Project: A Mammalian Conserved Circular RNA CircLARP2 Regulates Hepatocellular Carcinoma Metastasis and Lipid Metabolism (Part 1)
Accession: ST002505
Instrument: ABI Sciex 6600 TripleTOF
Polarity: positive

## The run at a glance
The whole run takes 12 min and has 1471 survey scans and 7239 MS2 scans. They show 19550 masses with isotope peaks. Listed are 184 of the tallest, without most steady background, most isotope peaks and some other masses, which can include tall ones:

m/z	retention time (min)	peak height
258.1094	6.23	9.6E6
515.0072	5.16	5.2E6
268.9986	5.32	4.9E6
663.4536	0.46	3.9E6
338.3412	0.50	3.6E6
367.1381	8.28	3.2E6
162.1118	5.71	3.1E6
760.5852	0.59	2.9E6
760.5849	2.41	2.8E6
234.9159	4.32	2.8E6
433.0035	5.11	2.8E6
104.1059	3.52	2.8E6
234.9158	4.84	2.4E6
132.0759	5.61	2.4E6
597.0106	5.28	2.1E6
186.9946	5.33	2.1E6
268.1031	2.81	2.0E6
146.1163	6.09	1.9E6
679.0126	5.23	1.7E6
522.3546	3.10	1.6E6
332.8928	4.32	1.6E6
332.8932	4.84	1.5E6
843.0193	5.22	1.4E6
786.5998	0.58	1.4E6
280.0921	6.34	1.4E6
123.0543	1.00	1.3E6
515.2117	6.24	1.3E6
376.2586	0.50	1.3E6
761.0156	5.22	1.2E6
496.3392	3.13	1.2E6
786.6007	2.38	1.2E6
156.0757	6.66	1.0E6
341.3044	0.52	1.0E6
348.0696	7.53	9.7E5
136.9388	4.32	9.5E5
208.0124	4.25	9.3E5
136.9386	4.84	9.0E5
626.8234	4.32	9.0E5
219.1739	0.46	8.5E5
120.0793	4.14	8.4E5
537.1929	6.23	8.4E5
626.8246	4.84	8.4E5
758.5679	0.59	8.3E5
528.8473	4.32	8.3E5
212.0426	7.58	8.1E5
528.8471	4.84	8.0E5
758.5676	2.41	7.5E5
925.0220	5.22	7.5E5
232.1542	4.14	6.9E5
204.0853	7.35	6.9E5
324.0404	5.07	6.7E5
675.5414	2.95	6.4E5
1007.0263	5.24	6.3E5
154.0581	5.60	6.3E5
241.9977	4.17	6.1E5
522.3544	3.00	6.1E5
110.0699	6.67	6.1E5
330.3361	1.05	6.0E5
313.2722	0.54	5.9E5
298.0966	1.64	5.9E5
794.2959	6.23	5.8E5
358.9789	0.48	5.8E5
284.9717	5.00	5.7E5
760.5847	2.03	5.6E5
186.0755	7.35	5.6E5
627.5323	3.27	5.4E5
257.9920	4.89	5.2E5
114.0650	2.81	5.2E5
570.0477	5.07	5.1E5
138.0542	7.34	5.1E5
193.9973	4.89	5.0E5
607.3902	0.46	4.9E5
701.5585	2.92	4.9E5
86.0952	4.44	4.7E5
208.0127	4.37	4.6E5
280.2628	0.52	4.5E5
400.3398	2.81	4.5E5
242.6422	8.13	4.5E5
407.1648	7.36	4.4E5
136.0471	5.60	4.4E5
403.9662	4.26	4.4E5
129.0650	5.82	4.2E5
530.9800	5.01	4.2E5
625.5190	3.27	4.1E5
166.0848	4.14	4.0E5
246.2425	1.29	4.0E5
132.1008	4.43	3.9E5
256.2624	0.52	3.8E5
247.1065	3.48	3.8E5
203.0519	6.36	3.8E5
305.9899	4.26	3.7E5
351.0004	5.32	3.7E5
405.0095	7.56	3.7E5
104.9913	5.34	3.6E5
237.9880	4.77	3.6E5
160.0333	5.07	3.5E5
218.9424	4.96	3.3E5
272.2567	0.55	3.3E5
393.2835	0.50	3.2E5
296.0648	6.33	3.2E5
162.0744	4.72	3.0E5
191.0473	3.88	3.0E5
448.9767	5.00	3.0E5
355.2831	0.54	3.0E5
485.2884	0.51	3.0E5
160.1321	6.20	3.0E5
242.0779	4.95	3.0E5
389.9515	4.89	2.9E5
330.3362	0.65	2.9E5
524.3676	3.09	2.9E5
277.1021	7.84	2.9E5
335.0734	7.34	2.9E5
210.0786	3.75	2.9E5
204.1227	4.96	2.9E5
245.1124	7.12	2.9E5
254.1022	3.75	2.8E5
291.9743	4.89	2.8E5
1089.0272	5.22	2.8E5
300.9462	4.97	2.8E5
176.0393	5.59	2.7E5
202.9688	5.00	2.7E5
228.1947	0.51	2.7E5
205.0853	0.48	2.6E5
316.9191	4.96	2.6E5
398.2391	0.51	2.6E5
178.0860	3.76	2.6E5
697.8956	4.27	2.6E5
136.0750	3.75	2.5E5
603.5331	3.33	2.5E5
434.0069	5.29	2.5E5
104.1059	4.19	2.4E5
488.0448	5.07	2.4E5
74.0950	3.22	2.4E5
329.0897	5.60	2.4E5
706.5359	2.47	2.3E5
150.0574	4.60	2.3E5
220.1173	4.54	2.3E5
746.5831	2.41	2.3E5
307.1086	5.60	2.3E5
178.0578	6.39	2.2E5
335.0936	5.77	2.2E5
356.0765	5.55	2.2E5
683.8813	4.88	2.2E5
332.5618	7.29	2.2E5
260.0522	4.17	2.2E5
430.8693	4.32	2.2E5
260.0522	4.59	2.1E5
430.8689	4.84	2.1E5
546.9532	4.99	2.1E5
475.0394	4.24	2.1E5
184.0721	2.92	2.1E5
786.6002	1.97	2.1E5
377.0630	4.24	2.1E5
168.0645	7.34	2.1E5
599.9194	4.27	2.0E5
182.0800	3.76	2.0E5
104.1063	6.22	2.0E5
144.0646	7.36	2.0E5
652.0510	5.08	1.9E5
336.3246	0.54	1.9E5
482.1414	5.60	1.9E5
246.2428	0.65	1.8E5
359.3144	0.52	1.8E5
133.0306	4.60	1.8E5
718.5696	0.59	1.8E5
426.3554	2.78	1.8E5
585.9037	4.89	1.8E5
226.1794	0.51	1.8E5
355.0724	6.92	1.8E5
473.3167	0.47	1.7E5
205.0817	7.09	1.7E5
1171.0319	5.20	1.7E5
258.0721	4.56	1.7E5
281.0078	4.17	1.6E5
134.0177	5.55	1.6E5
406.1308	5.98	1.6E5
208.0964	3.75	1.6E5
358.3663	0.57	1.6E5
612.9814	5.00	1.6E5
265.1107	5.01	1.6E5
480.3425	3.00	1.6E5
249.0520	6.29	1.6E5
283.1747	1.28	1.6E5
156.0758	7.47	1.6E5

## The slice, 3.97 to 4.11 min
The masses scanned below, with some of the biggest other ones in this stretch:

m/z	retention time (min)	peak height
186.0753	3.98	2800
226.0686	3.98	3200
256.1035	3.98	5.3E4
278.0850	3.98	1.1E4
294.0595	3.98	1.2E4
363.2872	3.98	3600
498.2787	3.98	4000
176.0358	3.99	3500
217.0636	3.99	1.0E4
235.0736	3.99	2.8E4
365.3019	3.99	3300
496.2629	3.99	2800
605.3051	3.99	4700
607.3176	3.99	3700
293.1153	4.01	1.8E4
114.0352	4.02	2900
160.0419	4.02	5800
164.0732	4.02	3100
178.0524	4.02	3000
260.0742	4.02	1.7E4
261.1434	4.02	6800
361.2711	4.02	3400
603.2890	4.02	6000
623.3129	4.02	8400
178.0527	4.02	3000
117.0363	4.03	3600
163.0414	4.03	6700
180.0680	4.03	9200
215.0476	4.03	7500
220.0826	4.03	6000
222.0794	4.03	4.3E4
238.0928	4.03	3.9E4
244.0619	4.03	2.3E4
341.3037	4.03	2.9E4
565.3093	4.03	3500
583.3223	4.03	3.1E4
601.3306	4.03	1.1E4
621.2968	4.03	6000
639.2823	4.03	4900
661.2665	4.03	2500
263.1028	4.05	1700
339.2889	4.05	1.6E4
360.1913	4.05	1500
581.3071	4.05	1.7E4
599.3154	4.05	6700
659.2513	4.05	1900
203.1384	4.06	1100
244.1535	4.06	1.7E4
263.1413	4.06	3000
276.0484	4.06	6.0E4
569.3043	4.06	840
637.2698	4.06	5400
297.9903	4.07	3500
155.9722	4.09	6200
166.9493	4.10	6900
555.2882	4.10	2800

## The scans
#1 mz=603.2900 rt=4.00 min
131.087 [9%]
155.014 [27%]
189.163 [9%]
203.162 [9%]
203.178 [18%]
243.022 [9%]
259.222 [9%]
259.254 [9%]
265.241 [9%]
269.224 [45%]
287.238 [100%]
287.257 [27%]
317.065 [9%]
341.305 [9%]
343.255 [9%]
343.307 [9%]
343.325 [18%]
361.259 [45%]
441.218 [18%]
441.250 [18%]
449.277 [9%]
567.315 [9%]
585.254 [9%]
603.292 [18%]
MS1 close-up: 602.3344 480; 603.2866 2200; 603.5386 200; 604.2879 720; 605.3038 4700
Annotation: The ion is C27H49NaO11P+. Another ion of the same compound would help confirm this.
Fragment ions:
- 603.292 = C27H49NaO11P+ (precursor)
- 361.259 = C19H37O6+
- 341.305 = C21H41O3+
- 287.257 = C17H35O3+
- 287.238 = C20H31O+
- 203.162 = C11H23O3+
- 189.163 = C14H21+
- 131.087 = C10H11+

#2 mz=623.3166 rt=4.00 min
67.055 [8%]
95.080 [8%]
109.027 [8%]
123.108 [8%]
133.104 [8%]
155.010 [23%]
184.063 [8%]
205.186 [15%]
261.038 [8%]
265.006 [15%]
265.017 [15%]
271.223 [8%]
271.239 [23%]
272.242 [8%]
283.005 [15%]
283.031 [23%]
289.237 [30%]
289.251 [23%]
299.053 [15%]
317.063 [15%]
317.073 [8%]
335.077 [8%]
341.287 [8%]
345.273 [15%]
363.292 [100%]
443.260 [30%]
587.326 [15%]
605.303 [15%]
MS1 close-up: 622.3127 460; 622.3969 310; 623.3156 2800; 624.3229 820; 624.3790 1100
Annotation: A weak lead: LPI 18:0, C27H53O12P, [M+Na]+. A better scan would help confirm this.
Fragment ions:
- 605.303 = C27H51NaO11P+ loss of H2O
- 443.260 = C21H40NaO8+ loss of C6H13O4P
- 363.292 = C23H39O3+
- 289.237 = C16H33O4+
- 109.027 = C6H5O2+
- 67.055 = C5H7+

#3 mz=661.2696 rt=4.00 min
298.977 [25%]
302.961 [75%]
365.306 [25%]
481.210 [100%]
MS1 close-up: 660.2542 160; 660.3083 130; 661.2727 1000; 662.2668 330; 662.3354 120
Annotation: Best ion formula, uncertain: C27H52KNaO12P+. Another ion of the same compound would help confirm this.
Fragment ions:
- 481.210 = C21H40KNaO6P+ loss of C6H12O6

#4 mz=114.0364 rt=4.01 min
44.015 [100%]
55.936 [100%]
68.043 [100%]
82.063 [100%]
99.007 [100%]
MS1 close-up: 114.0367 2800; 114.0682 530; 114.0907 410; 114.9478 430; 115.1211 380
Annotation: The ion is C5H8NS+. Possibly formed in the source. Some main peaks are unassigned, so the spectrum may be mixed.

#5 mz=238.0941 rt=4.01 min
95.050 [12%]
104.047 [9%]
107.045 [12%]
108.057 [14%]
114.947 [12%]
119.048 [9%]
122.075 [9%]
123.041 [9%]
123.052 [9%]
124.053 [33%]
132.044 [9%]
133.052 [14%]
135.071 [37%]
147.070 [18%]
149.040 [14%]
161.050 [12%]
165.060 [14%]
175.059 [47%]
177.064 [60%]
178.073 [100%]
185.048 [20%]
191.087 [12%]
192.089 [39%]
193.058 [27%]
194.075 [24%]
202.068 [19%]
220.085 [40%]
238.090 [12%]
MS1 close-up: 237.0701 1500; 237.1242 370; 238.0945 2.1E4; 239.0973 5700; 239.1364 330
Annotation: Mass differences fit H2O to 220.085, CH2O2 to 192.089, C2H4O2 to 178.073.

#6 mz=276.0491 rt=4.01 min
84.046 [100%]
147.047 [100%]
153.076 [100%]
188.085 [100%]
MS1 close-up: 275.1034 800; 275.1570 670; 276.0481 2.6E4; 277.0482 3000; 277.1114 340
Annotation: Best ion formula, uncertain: C9H11KN5O3+. Another ion of the same compound would help confirm this.

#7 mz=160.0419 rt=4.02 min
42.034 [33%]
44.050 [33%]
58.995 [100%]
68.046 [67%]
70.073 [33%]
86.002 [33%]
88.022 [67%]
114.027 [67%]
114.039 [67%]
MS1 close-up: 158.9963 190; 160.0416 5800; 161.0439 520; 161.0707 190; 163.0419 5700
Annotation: Best ion formula, uncertain: C6H10NO2S+.

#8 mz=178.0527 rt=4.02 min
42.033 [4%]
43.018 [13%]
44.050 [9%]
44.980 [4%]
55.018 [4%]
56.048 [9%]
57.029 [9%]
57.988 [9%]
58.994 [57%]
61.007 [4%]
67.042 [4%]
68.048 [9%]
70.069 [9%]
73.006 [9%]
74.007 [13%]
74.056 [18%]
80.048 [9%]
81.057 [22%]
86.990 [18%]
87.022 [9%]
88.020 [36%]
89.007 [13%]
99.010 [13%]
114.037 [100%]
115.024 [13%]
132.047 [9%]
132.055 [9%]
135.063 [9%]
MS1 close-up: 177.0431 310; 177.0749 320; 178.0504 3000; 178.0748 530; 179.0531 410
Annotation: C6H12NO3S+; most likely C6H11NO3S as [M+H]+. No structure assigned. Class: Carboxylic acids and derivatives.
Ranked candidates for C6H11NO3S [M+H]+:
- 2-(2-oxopropylamino)-3-sulfanylpropanoic acid, CC(=O)CNC(CS)C(=O)O: 0.10
- CC(O)C1NC(C(=O)O)CS1 (in silico): 0.07
- 5-methyl-1-oxido-1,4-thiazinan-1-ium-3-carboxylic acid, CC1C[S+]([O-])CC(C(=O)O)N1: 0.05
- other: 0.78
Fragment ions:
- 132.047 = C5H10NOS+ loss of CH2O2
- 114.037 = C5H8NS+ loss of CH2O2 + H2O
- 86.990 = C3H3OS+ loss of C3H9NO2
- 80.048 = C5H6N+
- 68.048 = C4H6N+ loss of C2H6O3S
- 58.994 = C2H3S+ loss of C4H9NO3
- 55.018 = C3H3O+ loss of C3H9NO2S
- 44.980 = CHS+ loss of C5H11NO3
- 44.050 = C2H6N+ loss of C4H6O3S
- 43.018 = C2H3O+ loss of C4H9NO2S
- 42.033 = C2H4N+ loss of C4H8O3S

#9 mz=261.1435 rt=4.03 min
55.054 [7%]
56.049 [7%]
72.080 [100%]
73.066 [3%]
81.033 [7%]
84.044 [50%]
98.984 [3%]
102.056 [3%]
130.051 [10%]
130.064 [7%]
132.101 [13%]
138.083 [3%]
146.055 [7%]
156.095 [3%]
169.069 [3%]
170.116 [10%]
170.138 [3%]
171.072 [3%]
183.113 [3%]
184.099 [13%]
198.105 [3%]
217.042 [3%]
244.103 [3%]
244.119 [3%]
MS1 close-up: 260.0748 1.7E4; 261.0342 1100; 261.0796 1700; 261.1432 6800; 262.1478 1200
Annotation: C11H21N2O5+; most likely C11H20N2O5 as [M+H]+. No structure assigned. Class: Carboxylic acids and derivatives.
Ranked candidates for C11H20N2O5 [M+H]+:
- COC(=O)C(NC(=O)CCC(N)C(=O)O)C(C)C (in silico): 0.14
- other: 0.86
Fragment ions:
- 132.101 = C6H14NO2+ loss of C5H7NO3
- 130.064 = C9H8N+
- 130.051 = C5H8NO3+ loss of C6H13NO2
- 84.044 = C4H6NO+ loss of C7H15NO4
- 81.033 = C5H5O+ loss of C6H16N2O4
- 72.080 = C4H10N+ loss of C7H11NO5
- 56.049 = C3H6N+
- 55.054 = C4H7+

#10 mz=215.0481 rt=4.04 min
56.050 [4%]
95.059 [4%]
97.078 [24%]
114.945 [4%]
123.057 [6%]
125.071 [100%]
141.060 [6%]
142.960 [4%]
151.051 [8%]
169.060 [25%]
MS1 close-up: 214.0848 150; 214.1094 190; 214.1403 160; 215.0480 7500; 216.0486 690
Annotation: Best ion formula, uncertain: C8H11N2O3S+.
Fragment ions:
- 169.060 = C7H9N2O3+ loss of CH2S
- 151.051 = C7H7N2O2+ loss of CH4OS
- 125.071 = C6H9N2O+ loss of C2H2O2S
- 123.057 = C6H7N2O+ loss of C2H4O2S

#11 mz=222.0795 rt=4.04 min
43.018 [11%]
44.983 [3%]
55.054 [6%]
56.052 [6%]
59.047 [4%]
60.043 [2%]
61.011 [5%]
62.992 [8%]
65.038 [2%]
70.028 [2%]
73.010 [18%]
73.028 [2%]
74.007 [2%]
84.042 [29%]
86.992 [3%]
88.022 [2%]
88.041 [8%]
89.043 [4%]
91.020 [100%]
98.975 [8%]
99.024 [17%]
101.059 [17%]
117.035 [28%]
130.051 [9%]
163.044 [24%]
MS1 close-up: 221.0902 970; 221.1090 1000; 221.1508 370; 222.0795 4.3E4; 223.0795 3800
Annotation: The ion is C8H16NO4S+.
Fragment ions:
- 130.051 = C5H8NO3+ loss of C3H8OS
- 117.035 = C5H9OS+ loss of C3H7NO3
- 101.059 = C5H9O2+ loss of C3H7NO2S
- 98.975 = H3O4S+ loss of C8H13N
- 91.020 = C3H7OS+ loss of C5H9NO3
- 89.043 = C4H9S+ loss of C4H7NO4
- 73.010 = C3H5S+ loss of C5H11NO4
- 61.011 = C2H5S+ loss of C6H11NO4
- 55.054 = C4H7+ loss of C4H9NO4S
- 43.018 = C2H3O+ loss of C6H13NO3S

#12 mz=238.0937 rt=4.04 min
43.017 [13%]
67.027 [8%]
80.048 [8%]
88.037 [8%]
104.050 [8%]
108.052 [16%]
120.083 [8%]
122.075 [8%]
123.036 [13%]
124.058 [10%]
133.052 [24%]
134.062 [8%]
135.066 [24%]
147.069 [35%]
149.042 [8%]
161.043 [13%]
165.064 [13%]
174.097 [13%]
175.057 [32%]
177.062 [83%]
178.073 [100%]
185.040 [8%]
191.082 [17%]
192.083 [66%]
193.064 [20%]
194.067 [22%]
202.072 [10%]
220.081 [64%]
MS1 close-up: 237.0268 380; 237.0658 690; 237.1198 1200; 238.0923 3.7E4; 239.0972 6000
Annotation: C9H12N5O3+; most likely C9H11N5O3 as [M+H]+. No structure assigned.
Ranked candidates for C9H11N5O3 [M+H]+:
- Biopterin, CC(O)C(O)c1cnc2[nH]c(=N)nc(O)c2n1: 0.19
- 7-[(1R,2S)-1,2-dihydroxypropyl]-2-imino-4aH-pteridin-4-one, CC(O)C(O)C1=NC2=NC(=N)NC(=O)C2N=C1: 0.17
- other: 0.64
Fragment ions:
- 220.081 = C9H10N5O2+ loss of H2O
- 202.072 = C9H8N5O+ loss of 2 H2O
- 194.067 = C7H8N5O2+ loss of C2H4O
- 178.073 = C7H8N5O+ loss of C2H4O2
- 135.066 = C6H7N4+ loss of C3H5NO3
- 104.050 = C7H6N+ loss of C2H6N4O3
- 80.048 = C5H6N+ loss of C4H6N4O3

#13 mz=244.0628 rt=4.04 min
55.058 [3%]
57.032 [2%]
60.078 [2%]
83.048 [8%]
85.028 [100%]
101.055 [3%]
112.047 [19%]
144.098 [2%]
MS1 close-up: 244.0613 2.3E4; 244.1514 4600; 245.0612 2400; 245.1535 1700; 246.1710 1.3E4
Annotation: Tentatively N-Acetyl-S- (3-hydroxypropyl)-cysteine, CC(=O)NC(CSCCCO)C(=O)O (C8H15NO4S, [M+Na]+). Class: Carboxylic acids and derivatives. Another ion of the same compound would help confirm this.
Fragment ions:
- 85.028 = C4H5O2+ loss of C4H10NNaO2S

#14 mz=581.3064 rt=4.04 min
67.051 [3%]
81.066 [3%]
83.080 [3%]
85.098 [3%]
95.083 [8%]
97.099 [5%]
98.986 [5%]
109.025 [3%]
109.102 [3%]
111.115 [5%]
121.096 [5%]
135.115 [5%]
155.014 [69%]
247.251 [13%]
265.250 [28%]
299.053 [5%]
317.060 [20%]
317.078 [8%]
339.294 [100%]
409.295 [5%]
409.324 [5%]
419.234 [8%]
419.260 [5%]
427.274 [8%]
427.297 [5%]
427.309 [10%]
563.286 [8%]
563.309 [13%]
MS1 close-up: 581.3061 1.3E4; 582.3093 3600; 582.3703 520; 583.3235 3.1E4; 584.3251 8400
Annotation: The ion is C27H50O11P+. A better scan would help confirm this.

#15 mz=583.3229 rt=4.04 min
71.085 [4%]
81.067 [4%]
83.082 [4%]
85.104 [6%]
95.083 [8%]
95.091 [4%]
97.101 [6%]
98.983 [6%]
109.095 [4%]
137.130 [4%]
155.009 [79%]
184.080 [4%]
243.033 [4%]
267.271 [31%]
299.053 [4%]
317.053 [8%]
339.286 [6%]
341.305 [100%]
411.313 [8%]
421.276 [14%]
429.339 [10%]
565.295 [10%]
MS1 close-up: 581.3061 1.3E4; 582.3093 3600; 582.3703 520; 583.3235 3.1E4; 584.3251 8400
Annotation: Best ion formula, uncertain: C27H52O11P+. Another ion of the same compound would help confirm this.
Fragment ions:
- 421.276 = C21H41O8+ loss of C6H11O3P
- 411.313 = C24H43O5+ loss of C3H9O6P
- 341.305 = C21H41O3+
- 98.983 = H4O4P+
- 97.101 = C7H13+

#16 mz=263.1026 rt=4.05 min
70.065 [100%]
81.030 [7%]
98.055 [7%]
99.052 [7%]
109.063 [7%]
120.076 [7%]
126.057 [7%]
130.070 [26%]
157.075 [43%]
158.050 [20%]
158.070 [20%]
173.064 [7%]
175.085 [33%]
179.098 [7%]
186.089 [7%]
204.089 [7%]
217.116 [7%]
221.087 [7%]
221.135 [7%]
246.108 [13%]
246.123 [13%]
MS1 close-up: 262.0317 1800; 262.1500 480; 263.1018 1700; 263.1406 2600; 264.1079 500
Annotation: Best ion formula, uncertain: C13H15N2O4+. The call may need more than this one scan. The spectrum may be mixed.
Ranked candidates for C13H14N2O4 [M+H]+:
- Pukeleimide E, C=C1CC(=CC(=O)N2CC(OC)=CC2=O)N(C)C1=O: 0.47
- other: 0.53
Fragment ions:
- 175.085 = C10H11N2O+ loss of C3H4O3
- 157.075 = C10H9N2+ loss of C3H6O4
- 70.065 = C4H8N+ loss of C9H7NO4

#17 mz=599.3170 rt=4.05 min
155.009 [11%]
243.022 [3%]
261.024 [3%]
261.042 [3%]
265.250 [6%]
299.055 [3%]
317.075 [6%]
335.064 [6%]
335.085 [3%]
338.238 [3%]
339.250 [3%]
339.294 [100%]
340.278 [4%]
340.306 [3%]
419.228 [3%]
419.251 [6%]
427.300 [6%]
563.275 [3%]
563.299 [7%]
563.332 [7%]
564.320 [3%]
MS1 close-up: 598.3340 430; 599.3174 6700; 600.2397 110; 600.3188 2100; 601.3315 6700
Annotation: Best ion formula, uncertain: C27H52O12P+. A better scan would help confirm this.

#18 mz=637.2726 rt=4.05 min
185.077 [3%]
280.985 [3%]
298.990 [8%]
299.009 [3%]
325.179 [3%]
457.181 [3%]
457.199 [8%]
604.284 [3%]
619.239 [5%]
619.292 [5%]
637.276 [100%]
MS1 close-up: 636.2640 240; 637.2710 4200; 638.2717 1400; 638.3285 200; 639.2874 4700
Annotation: Appears at about the same time as scan 17, and the two masses fit one molecule, C27H51O12P, as [M+H]+ there and [M+K]+ here. The ion is then C27H51KO12P+.

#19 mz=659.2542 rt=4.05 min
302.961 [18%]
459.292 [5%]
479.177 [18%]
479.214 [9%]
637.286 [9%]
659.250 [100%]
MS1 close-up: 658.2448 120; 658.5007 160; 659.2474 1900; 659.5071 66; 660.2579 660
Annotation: Ranked ion formulas (unconfirmed): C30H43O16+ 0.31.

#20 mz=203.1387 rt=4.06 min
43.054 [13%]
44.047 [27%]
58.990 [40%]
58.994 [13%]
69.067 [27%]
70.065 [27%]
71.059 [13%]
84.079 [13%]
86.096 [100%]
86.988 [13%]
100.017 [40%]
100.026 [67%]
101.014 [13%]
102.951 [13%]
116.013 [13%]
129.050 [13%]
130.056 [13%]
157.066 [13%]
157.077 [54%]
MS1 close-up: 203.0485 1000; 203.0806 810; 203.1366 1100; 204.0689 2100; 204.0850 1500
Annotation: Best ion formula, uncertain: C9H19N2O3+. The spectrum may be mixed.

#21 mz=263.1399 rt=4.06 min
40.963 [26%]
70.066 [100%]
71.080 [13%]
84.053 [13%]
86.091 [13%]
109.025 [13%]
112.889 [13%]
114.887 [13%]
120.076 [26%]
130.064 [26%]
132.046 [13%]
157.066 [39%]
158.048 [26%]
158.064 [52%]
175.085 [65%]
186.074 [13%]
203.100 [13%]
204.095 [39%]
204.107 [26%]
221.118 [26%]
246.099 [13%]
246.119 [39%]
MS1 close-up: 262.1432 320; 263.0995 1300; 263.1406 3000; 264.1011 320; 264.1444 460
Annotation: Best ion formula, uncertain: C11H21N2O5+. The selected precursor is its M+2 isotope peak.

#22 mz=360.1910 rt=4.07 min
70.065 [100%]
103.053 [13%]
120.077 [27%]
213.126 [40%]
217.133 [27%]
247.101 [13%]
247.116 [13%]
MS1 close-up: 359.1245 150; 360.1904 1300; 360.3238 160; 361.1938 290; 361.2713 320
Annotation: [M+H]+ of C19H25N3O4; a weak lead is Phe-Pro-Pro, NC(Cc1ccccc1)C(=O)N1CCCC1C(=O)N1CCCC1C(=O)O or something close to it.
Fragment ions:
- 217.133 = C13H17N2O+ loss of C6H9NO3
- 120.077 = C3H10N3O2+
- 103.053 = C8H7+
- 70.065 = C4H8N+

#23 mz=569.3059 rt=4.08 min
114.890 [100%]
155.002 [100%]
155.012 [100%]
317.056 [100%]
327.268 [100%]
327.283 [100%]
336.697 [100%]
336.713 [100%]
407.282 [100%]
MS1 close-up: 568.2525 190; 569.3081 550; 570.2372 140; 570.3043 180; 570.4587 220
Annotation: Best ion formula, uncertain: C26H50O11P+. Another ion of the same compound would help confirm this. The spectrum may be mixed.

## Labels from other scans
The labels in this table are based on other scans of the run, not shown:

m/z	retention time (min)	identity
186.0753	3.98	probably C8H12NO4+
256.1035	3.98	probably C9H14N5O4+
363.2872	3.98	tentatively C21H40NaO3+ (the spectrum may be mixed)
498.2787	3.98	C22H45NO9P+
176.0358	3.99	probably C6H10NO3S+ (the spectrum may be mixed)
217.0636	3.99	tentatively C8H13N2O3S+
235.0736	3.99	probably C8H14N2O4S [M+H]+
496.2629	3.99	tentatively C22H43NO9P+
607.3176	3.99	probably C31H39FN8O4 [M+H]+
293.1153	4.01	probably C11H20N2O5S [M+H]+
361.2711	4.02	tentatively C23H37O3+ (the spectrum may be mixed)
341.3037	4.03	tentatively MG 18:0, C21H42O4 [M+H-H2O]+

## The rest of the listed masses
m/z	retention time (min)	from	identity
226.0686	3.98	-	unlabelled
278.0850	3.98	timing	probably [M+Na]+ of the molecule that gives 256.1035 (C9H13N5O4)
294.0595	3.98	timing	probably [M+K]+ of the molecule that gives 256.1035 (C9H13N5O4)
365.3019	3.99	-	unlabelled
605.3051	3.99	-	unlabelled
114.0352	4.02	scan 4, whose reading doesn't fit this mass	unlabelled
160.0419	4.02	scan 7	tentatively C6H10NO2S+
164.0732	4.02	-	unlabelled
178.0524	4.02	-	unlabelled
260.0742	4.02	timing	probably [M+Na]+ of the molecule that gives 238.0928 (C9H11N5O3)
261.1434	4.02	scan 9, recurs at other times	probably C11H20N2O5 [M+H]+ (perhaps background, or a peak's tail)
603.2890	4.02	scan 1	probably C27H49NaO11P+
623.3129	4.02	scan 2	tentatively LPI 18:0, C27H53O12P [M+Na]+
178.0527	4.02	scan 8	probably C6H11NO3S [M+H]+
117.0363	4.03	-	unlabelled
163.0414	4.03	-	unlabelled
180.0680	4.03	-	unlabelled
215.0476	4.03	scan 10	tentatively C8H11N2O3S+
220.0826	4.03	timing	probably [M+H-H2O]+ of the molecule that gives 238.0928 (C9H11N5O3)
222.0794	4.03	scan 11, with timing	probably [M+H]+ of the molecule that gives 244.0619 (tentatively N-Acetyl-S- (3-hydroxypropyl)-cysteine)
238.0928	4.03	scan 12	probably C9H11N5O3 [M+H]+
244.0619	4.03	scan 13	tentatively N-Acetyl-S- (3-hydroxypropyl)-cysteine, C8H15NO4S [M+Na]+
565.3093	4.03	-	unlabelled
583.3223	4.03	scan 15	tentatively C27H52O11P+
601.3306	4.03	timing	probably [M+H]+ of the molecule that gives 623.3129 (tentatively LPI 18:0)
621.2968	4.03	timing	probably [M+Na]+ of the molecule that gives 599.3154 (tentatively C27H51O12P)
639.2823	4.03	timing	probably [M+K]+ of the molecule that gives 623.3129 (tentatively LPI 18:0)
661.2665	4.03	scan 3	tentatively C27H52KNaO12P+
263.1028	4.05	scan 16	tentatively C13H15N2O4+ (the spectrum may be mixed)
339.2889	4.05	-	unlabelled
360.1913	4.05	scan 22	tentatively Phe-Pro-Pro or an isomer, C19H25N3O4 [M+H]+
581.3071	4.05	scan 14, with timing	probably [M+H-H2O]+ of the molecule that gives 599.3154 (tentatively C27H51O12P)
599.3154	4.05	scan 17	tentatively C27H52O12P+, which with 621.2968, 637.2698 and 581.3071 fits [M+H]+ of C27H51O12P
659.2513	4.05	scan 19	unlabelled
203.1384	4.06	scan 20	tentatively C9H19N2O3+ (the spectrum may be mixed)
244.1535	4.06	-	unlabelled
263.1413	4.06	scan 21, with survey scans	probably an isotope peak of 261.1434
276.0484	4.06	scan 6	tentatively C9H11KN5O3+
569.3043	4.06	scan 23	tentatively C26H50O11P+ (the spectrum may be mixed)
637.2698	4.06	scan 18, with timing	probably [M+K]+ of the molecule that gives 599.3154 (tentatively C27H51O12P)
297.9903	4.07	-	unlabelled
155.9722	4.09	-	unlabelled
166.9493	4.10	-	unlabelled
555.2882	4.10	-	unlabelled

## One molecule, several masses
- At 3.98 min, 3 masses probably come from one molecule, C9H13N5O4: 256.1035 [M+H]+, 278.0850 [M+Na]+ and 294.0595 [M+K]+.
- At 4.02 min, 3 masses probably come from one molecule, tentatively LPI 18:0 (C27H53O12P): 623.3129 [M+Na]+, 601.3306 [M+H]+ and 639.2823 [M+K]+.
- At 4.03 min, 2 masses probably come from one molecule, tentatively N-Acetyl-S- (3-hydroxypropyl)-cysteine (C8H15NO4S): 244.0619 [M+Na]+ and 222.0794 [M+H]+.
- At 4.03 min, 3 masses probably come from one molecule, C9H11N5O3: 238.0928 [M+H]+, 260.0742 [M+Na]+ and 220.0826 [M+H-H2O]+.
- At 4.05 min, 4 masses probably come from one molecule, C27H51O12P: 599.3154 [M+H]+, 621.2968 [M+Na]+, 637.2698 [M+K]+ and 581.3071 [M+H-H2O]+.